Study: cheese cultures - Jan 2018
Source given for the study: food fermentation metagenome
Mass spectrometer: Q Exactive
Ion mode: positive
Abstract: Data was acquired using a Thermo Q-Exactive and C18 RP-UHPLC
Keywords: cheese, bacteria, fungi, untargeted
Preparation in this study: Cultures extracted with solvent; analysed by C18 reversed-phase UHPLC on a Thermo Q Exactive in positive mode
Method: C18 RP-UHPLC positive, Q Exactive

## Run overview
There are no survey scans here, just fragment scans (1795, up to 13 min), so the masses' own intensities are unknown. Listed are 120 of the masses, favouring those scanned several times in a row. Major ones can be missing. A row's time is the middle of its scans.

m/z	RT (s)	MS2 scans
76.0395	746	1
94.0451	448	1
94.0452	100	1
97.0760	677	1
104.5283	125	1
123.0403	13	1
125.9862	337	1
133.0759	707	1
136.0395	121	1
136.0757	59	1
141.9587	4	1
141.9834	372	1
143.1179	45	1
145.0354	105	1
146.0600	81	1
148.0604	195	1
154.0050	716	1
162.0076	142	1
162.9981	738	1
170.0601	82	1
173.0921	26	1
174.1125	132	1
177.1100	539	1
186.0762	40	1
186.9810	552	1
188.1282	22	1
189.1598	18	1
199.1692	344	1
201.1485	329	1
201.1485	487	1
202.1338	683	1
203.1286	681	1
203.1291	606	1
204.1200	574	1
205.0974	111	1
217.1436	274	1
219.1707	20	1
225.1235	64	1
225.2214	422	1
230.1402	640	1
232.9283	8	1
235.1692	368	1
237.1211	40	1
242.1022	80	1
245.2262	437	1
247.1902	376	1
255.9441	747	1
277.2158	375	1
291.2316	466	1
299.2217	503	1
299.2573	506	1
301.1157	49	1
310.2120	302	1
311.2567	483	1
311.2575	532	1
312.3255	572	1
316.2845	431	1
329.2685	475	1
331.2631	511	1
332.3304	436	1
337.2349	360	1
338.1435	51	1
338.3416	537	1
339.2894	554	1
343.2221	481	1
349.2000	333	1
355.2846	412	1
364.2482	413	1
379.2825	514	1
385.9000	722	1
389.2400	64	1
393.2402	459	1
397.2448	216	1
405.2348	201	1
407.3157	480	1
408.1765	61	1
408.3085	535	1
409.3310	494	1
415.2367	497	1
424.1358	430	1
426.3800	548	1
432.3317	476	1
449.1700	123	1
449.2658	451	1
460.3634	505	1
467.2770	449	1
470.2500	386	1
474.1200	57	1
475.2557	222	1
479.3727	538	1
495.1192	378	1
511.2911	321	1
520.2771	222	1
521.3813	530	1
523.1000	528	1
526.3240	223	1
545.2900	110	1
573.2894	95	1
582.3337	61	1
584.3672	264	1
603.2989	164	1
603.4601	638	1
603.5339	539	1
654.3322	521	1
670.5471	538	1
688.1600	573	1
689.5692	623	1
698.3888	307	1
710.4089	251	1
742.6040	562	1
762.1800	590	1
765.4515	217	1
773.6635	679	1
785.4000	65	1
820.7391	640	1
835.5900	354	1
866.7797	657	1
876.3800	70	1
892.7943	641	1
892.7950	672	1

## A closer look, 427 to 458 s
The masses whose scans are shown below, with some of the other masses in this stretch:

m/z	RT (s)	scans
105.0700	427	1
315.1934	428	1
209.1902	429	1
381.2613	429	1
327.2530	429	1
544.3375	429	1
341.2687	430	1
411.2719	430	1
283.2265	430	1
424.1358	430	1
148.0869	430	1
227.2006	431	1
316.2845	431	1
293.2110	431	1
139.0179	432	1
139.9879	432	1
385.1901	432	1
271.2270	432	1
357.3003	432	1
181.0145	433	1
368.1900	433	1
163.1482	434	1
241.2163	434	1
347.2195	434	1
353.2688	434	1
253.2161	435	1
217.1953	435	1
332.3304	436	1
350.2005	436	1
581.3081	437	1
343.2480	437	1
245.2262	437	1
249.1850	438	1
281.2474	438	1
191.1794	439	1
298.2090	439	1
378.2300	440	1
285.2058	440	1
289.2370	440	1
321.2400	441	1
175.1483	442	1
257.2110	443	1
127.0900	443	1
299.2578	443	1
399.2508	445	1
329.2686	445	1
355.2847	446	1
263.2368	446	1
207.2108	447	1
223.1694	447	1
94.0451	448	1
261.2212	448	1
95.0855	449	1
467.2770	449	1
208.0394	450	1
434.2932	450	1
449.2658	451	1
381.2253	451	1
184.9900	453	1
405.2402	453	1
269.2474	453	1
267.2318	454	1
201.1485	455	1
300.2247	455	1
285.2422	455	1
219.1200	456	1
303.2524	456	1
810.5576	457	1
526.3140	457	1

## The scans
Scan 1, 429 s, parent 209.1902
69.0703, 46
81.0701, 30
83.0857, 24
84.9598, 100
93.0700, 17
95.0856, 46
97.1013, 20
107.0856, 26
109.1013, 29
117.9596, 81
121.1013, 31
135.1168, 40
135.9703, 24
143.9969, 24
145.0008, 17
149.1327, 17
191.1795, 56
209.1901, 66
Composition C14H25O+; not identified further. Confidence 1.00.
Peak assignments:
  69.0703 C5H9+
  81.0701 C6H9+
  83.0857 C6H11+
  93.0700 C7H9+
  95.0856 C7H11+
  97.1013 C7H13+
  107.0856 C8H11+
  109.1013 C8H13+
  121.1013 C9H13+ (C5H12O lost)
  135.1168 C10H15+ (C4H10O lost)
  149.1327 C11H17+ (C3H8O lost)
  191.1795 C14H23+ (H2O lost)
  209.1901 precursor

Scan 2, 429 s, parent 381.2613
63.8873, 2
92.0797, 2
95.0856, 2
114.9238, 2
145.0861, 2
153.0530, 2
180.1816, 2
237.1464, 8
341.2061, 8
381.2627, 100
Best ion formula, uncertain: C20H38NaO5+.

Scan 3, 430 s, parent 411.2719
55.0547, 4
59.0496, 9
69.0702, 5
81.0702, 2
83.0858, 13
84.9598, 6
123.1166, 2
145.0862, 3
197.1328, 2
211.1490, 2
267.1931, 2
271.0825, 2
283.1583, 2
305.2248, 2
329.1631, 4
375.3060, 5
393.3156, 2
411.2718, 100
Small ions: 145.0862 C7H13O3+, 123.1166 C9H15+, 83.0858 C6H11+, 81.0702 C6H9+, 69.0702 C5H9+, 59.0496 C3H7O+, 55.0547 C4H7+.

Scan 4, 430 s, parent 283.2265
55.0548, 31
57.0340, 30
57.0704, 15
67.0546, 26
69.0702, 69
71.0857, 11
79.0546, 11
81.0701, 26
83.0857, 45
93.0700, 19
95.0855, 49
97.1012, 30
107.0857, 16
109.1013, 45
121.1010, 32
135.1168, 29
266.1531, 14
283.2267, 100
Ion C17H31O3+, likely [M+H-H2O]+ of C17H32O4; structure open. Confidence 0.81. Likely class: Glycerolipids.
Peak assignments:
  55.0548 C4H7+
  57.0340 C3H5O+
  57.0704 C4H9+
  67.0546 C5H7+
  69.0702 C5H9+
  71.0857 C5H11+
  79.0546 C6H7+
  81.0701 C6H9+
  83.0857 C6H11+
  93.0700 C7H9+
  95.0855 C7H11+
  97.1012 C7H13+
  107.0857 C8H11+
  109.1013 C8H13+
  121.1010 C9H13+
  135.1168 C10H15+
  283.2267 precursor

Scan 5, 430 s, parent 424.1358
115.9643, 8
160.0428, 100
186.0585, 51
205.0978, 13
Ion C19H26N3O4S2+, likely [M+H]+ of C19H25N3O4S2; structure open. Confidence 0.82. Likely class: Carboxylic acids and derivatives.
Peak assignments:
  160.0428 C6H10NO2S+
  186.0585 C8H12NO2S+
  205.0978 C11H13N2O2+

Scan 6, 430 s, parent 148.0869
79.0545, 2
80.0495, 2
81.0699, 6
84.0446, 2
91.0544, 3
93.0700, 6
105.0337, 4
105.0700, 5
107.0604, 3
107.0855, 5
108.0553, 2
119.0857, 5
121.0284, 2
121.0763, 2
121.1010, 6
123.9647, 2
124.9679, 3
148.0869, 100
Composition C8H10N3+; not identified further.

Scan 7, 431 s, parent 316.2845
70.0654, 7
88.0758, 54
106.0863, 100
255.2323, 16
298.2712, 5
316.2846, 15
Likely N,N-bis(2-hydroxyethyl)tetradecanamide, CCCCCCCCCCCCCC(=O)N(CCO)CCO or a close isomer (C18H37NO3, [M+H]+). Confidence 0.73. Likely class: Fatty Acyls.
Peak assignments:
  70.0654 C4H8N+
  88.0758 C4H10NO+
  106.0863 C4H12NO2+
  255.2323 C16H31O2+ (C2H7NO lost)
  316.2846 precursor

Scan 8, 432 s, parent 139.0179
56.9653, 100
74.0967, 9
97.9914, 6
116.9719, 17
Reads as inorganic or metal-containing ion. Confidence 0.80.

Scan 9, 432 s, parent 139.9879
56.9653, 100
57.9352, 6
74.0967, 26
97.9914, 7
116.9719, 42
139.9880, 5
Reads as inorganic or metal-containing ion. Confidence 0.80.

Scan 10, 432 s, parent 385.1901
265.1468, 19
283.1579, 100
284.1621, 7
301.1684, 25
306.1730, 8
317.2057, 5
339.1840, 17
Tentative formulas, best first: C17H29N4O4S+, score 0.29. Precursor loses CH2O2 to 339.1840.

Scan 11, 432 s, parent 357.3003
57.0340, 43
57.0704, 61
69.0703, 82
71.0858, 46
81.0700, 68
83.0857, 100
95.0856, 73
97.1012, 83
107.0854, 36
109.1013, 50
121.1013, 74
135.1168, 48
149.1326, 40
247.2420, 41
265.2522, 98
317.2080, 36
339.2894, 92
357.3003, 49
A weak lead: MG 18:1, C21H40O4, [M+H]+. Confidence 0.52.
Peak assignments:
  57.0340 C3H5O+
  57.0704 C4H9+
  69.0703 C5H9+
  71.0858 C5H11+
  81.0700 C6H9+
  83.0857 C6H11+
  95.0856 C7H11+
  97.1012 C7H13+
  107.0854 C8H11+
  109.1013 C8H13+
  121.1013 C9H13+
  135.1168 C10H15+
  149.1326 C11H17+
  247.2420 C18H31+
  265.2522 C18H33O+ (C3H8O3 lost)
  339.2894 C21H39O3+ (H2O lost)
  357.3003 precursor

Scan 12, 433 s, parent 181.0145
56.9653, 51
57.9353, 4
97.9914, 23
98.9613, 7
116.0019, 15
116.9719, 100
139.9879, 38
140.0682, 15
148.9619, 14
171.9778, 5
Reads as inorganic or metal-containing ion. Confidence 0.80.

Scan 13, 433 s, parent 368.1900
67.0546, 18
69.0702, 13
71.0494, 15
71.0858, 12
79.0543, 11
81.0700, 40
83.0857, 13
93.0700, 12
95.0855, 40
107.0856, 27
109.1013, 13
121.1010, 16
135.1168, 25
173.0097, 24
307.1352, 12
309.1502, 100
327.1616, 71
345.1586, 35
Small ions: 135.1168 C10H15+, 121.1010 C9H13+, 109.1013 C8H13+, 107.0856 C8H11+, 95.0855 C7H11+, 93.0700 C7H9+, 83.0857 C6H11+, 81.0700 C6H9+, 79.0543 C6H7+, 71.0858 C5H11+, 71.0494 C4H7O+, 69.0702 C5H9+, 67.0546 C5H7+.

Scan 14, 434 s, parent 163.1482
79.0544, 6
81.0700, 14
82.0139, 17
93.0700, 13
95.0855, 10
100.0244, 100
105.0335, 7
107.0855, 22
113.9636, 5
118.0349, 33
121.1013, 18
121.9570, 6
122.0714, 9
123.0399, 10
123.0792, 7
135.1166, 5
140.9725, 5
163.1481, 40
Composition C12H19+; not identified further. A better scan would help confirm this.

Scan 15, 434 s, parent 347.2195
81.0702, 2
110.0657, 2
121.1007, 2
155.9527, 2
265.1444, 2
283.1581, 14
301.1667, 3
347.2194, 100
Best ion formula, uncertain: C19H32NaO4+. This ion alone may not settle the call.

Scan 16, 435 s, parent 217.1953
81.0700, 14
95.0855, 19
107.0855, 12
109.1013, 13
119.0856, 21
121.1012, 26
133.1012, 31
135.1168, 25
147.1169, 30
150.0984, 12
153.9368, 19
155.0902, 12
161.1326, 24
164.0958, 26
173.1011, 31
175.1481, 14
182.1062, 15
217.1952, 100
Composition C16H25+; not identified further. A better scan would help confirm this. Confidence 0.98.
Peak assignments:
  81.0700 C6H9+
  95.0855 C7H11+
  107.0855 C8H11+
  109.1013 C8H13+
  119.0856 C9H11+ (C7H14 lost)
  121.1012 C9H13+ (C7H12 lost)
  133.1012 C10H13+ (C6H12 lost)
  135.1168 C10H15+ (C6H10 lost)
  147.1169 C11H15+ (C5H10 lost)
  161.1326 C12H17+ (C4H8 lost)
  175.1481 C13H19+ (C3H6 lost)
  217.1952 precursor

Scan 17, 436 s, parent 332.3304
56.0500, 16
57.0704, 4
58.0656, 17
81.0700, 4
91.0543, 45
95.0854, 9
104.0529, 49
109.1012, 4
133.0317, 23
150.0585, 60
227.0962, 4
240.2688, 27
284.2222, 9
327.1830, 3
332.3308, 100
Composition C23H42N+; not identified further.

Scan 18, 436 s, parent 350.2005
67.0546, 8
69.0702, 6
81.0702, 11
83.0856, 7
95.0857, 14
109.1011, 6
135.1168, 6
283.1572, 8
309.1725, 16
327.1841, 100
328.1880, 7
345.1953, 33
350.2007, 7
Small ions: 135.1168 C10H15+, 109.1011 C8H13+, 95.0857 C7H11+, 83.0856 C6H11+, 81.0702 C6H9+, 69.0702 C5H9+, 67.0546 C5H7+.

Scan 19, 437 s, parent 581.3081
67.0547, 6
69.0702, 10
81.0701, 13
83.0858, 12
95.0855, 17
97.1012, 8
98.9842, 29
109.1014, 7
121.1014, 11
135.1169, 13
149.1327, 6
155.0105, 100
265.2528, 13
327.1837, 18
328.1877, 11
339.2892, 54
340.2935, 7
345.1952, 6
A weak lead: LPI 18:1, C27H51O12P, [M+H-H2O]+. Confidence 0.54.
Peak assignments:
  67.0547 C5H7+
  69.0702 C5H9+
  81.0701 C6H9+
  83.0858 C6H11+
  95.0855 C7H11+
  97.1012 C7H13+
  98.9842 H4O4P+
  109.1014 C8H13+
  121.1014 C9H13+
  135.1169 C10H15+
  149.1327 C11H17+
  155.0105 C3H8O5P+
  265.2528 C18H33O+
  328.1877 C17H28O6+•
  339.2892 C21H39O3+

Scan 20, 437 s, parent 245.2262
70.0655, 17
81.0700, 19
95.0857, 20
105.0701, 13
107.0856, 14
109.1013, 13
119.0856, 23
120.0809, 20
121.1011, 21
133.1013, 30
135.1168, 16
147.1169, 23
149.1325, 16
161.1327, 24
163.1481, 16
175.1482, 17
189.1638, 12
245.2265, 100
Precursor loses C4H8 to 189.1638. Small ions: 163.1481 C12H19+, 161.1327 C12H17+, 149.1325 C11H17+, 147.1169 C11H15+, 135.1168 C10H15+, 133.1013 C10H13+, 121.1011 C9H13+, 119.0856 C9H11+, 109.1013 C8H13+, 107.0856 C8H11+, 105.0701 C8H9+, 95.0857 C7H11+, 81.0700 C6H9+.

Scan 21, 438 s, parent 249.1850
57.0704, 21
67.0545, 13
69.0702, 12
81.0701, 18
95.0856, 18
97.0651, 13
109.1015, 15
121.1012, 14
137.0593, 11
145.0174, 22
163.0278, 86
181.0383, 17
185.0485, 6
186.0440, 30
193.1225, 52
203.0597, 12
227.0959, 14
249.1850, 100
Best ion formula, uncertain: C16H25O2+. Possibly formed in the source. Confidence 0.70.
Peak assignments:
  57.0704 C4H9+
  67.0545 C5H7+
  69.0702 C5H9+
  81.0701 C6H9+
  95.0856 C7H11+
  97.0651 C6H9O+
  109.1015 C8H13+
  121.1012 C9H13+
  137.0593 C8H9O2+
  193.1225 C12H17O2+ (C4H8 lost)
  249.1850 precursor

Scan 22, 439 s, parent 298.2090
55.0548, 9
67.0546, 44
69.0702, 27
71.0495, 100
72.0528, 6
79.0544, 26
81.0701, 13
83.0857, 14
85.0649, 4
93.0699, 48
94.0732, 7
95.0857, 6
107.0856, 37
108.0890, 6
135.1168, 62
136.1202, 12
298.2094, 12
Small ions: 95.0857 C7H11+, 93.0699 C7H9+, 83.0857 C6H11+, 81.0701 C6H9+, 79.0544 C6H7+, 71.0495 C4H7O+, 69.0702 C5H9+, 67.0546 C5H7+, 55.0548 C4H7+.

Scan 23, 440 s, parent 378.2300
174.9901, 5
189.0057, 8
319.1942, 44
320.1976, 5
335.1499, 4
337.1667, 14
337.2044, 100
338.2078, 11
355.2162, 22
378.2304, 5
Tentative formulas, best first: C21H33ClN3O+, score 0.16; C18H36NO5S+, score 0.10.

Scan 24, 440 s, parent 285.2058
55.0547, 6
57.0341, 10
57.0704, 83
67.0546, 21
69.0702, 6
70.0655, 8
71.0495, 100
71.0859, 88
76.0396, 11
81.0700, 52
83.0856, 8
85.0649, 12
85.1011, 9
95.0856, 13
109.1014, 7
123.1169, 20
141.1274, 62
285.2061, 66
Best ion formula, uncertain: C16H29O4+.
Peak assignments:
  55.0547 C4H7+
  57.0341 C3H5O+
  57.0704 C4H9+
  67.0546 C5H7+
  69.0702 C5H9+
  71.0495 C4H7O+
  71.0859 C5H11+
  81.0700 C6H9+
  83.0856 C6H11+
  85.0649 C5H9O+
  85.1011 C6H13+
  95.0856 C7H11+
  109.1014 C8H13+
  123.1169 C9H15+
  141.1274 C9H17O+
  285.2061 precursor

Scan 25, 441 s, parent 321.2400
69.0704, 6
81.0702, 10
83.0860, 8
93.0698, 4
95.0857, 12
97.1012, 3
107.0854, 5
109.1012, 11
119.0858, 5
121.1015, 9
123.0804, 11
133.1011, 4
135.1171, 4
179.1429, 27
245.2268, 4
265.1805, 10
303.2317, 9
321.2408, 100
Ion C18H34NaO3+, likely [M+Na]+ of C18H34O3; structure open. Confidence 0.78. Likely class: Fatty Acyls. This ion alone may not settle the call.
Peak assignments:
  69.0704 C5H9+
  81.0702 C6H9+
  83.0860 C6H11+
  93.0698 C7H9+
  95.0857 C7H11+
  97.1012 C7H13+
  107.0854 C8H11+
  109.1012 C8H13+
  119.0858 C9H11+
  121.1015 C9H13+
  123.0804 C8H11O+
  133.1011 C10H13+
  135.1171 C10H15+
  179.1429 C12H19O+
  245.2268 C18H29+
  321.2408 precursor

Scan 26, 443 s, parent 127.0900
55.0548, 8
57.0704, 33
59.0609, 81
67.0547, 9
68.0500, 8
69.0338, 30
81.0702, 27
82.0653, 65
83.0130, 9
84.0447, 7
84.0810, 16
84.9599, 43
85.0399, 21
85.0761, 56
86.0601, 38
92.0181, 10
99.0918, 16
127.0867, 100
Not annotated.

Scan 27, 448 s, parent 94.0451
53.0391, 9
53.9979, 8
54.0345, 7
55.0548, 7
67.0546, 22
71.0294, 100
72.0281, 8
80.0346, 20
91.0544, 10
No confident match or formula.

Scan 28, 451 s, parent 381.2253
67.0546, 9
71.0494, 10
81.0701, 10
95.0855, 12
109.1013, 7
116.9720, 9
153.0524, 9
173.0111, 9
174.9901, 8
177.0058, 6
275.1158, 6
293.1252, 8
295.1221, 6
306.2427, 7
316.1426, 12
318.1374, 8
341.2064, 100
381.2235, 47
Small ions: 109.1013 C8H13+, 95.0855 C7H11+, 81.0701 C6H9+, 71.0494 C4H7O+, 67.0546 C5H7+.

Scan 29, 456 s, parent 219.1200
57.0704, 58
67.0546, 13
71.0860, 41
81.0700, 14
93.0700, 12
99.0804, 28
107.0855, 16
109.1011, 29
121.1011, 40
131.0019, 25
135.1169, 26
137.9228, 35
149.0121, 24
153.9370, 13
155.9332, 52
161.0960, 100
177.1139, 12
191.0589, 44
Small ions: 135.1169 C10H15+, 121.1011 C9H13+, 109.1011 C8H13+, 107.0855 C8H11+, 93.0700 C7H9+, 81.0700 C6H9+, 67.0546 C5H7+, 57.0704 C4H9+.

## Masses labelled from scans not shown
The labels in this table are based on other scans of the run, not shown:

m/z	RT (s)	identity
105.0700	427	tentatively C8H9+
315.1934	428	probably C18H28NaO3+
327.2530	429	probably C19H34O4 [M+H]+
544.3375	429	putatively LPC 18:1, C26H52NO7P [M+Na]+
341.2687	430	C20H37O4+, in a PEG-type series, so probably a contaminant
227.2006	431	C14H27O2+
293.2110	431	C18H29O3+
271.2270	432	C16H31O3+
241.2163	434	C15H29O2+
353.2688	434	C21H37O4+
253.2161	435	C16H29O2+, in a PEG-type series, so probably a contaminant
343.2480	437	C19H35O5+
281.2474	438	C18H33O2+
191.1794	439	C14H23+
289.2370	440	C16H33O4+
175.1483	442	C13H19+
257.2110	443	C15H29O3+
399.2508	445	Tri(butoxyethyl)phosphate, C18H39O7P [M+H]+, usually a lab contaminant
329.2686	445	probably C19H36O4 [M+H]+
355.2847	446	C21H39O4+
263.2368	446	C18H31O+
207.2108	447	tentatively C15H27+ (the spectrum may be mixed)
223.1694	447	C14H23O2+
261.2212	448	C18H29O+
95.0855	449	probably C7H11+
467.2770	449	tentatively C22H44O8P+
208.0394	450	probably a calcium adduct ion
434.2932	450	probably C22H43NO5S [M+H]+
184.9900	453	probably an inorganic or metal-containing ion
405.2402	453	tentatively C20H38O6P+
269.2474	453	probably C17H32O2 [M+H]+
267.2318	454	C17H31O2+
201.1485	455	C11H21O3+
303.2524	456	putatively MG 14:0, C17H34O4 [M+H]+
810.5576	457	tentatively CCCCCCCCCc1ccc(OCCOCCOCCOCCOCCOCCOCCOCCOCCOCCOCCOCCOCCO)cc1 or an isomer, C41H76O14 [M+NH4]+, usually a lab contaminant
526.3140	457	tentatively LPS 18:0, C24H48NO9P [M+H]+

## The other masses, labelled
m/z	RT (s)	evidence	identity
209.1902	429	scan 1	C14H25O+, in a PEG-type series, so probably a contaminant
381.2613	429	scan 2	tentatively C20H38NaO5+
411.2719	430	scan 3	unknown
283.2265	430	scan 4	probably C17H32O4 [M+H-H2O]+
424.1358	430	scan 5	probably C19H25N3O4S2 [M+H]+
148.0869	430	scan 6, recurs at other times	probably C8H10N3+ (perhaps background, or a peak's tail)
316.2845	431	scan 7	likely N,N-bis(2-hydroxyethyl)tetradecanamide or an isomer, C18H37NO3 [M+H]+, usually a lab contaminant
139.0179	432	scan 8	probably an inorganic or metal-containing ion
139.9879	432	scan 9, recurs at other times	probably an inorganic or metal-containing ion (perhaps background, or a peak's tail)
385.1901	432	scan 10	unknown
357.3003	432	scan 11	tentatively MG 18:1, C21H40O4 [M+H]+
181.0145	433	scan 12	probably an inorganic or metal-containing ion
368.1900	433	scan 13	unknown
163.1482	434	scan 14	probably C12H19+
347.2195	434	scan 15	tentatively C19H32NaO4+
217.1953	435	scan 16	probably C16H25+
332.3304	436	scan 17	probably C23H42N+
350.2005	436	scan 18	unknown
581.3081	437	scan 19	tentatively LPI 18:1, C27H51O12P [M+H-H2O]+
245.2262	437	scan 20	unknown
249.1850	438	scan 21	tentatively C16H25O2+
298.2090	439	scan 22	unknown
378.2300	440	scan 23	unknown
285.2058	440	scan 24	tentatively C16H29O4+
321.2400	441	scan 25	probably C18H34O3 [M+Na]+
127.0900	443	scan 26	unknown
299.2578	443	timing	probably [M+H]+ of the molecule that gives 321.2400 (C18H34O3)
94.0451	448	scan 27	unknown
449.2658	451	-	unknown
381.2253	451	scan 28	unknown
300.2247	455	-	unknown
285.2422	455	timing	probably [M+H-H2O]+ of the molecule that gives 303.2524 (putatively MG 14:0)
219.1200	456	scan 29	unknown

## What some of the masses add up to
- At 441 s, 2 masses probably come from one molecule, C18H34O3: 321.2400 [M+Na]+ and 299.2578 [M+H]+.
- At 456 s, 2 masses probably come from one molecule, putatively MG 14:0 (C17H34O4): 303.2524 [M+H]+ and 285.2422 [M+H-H2O]+.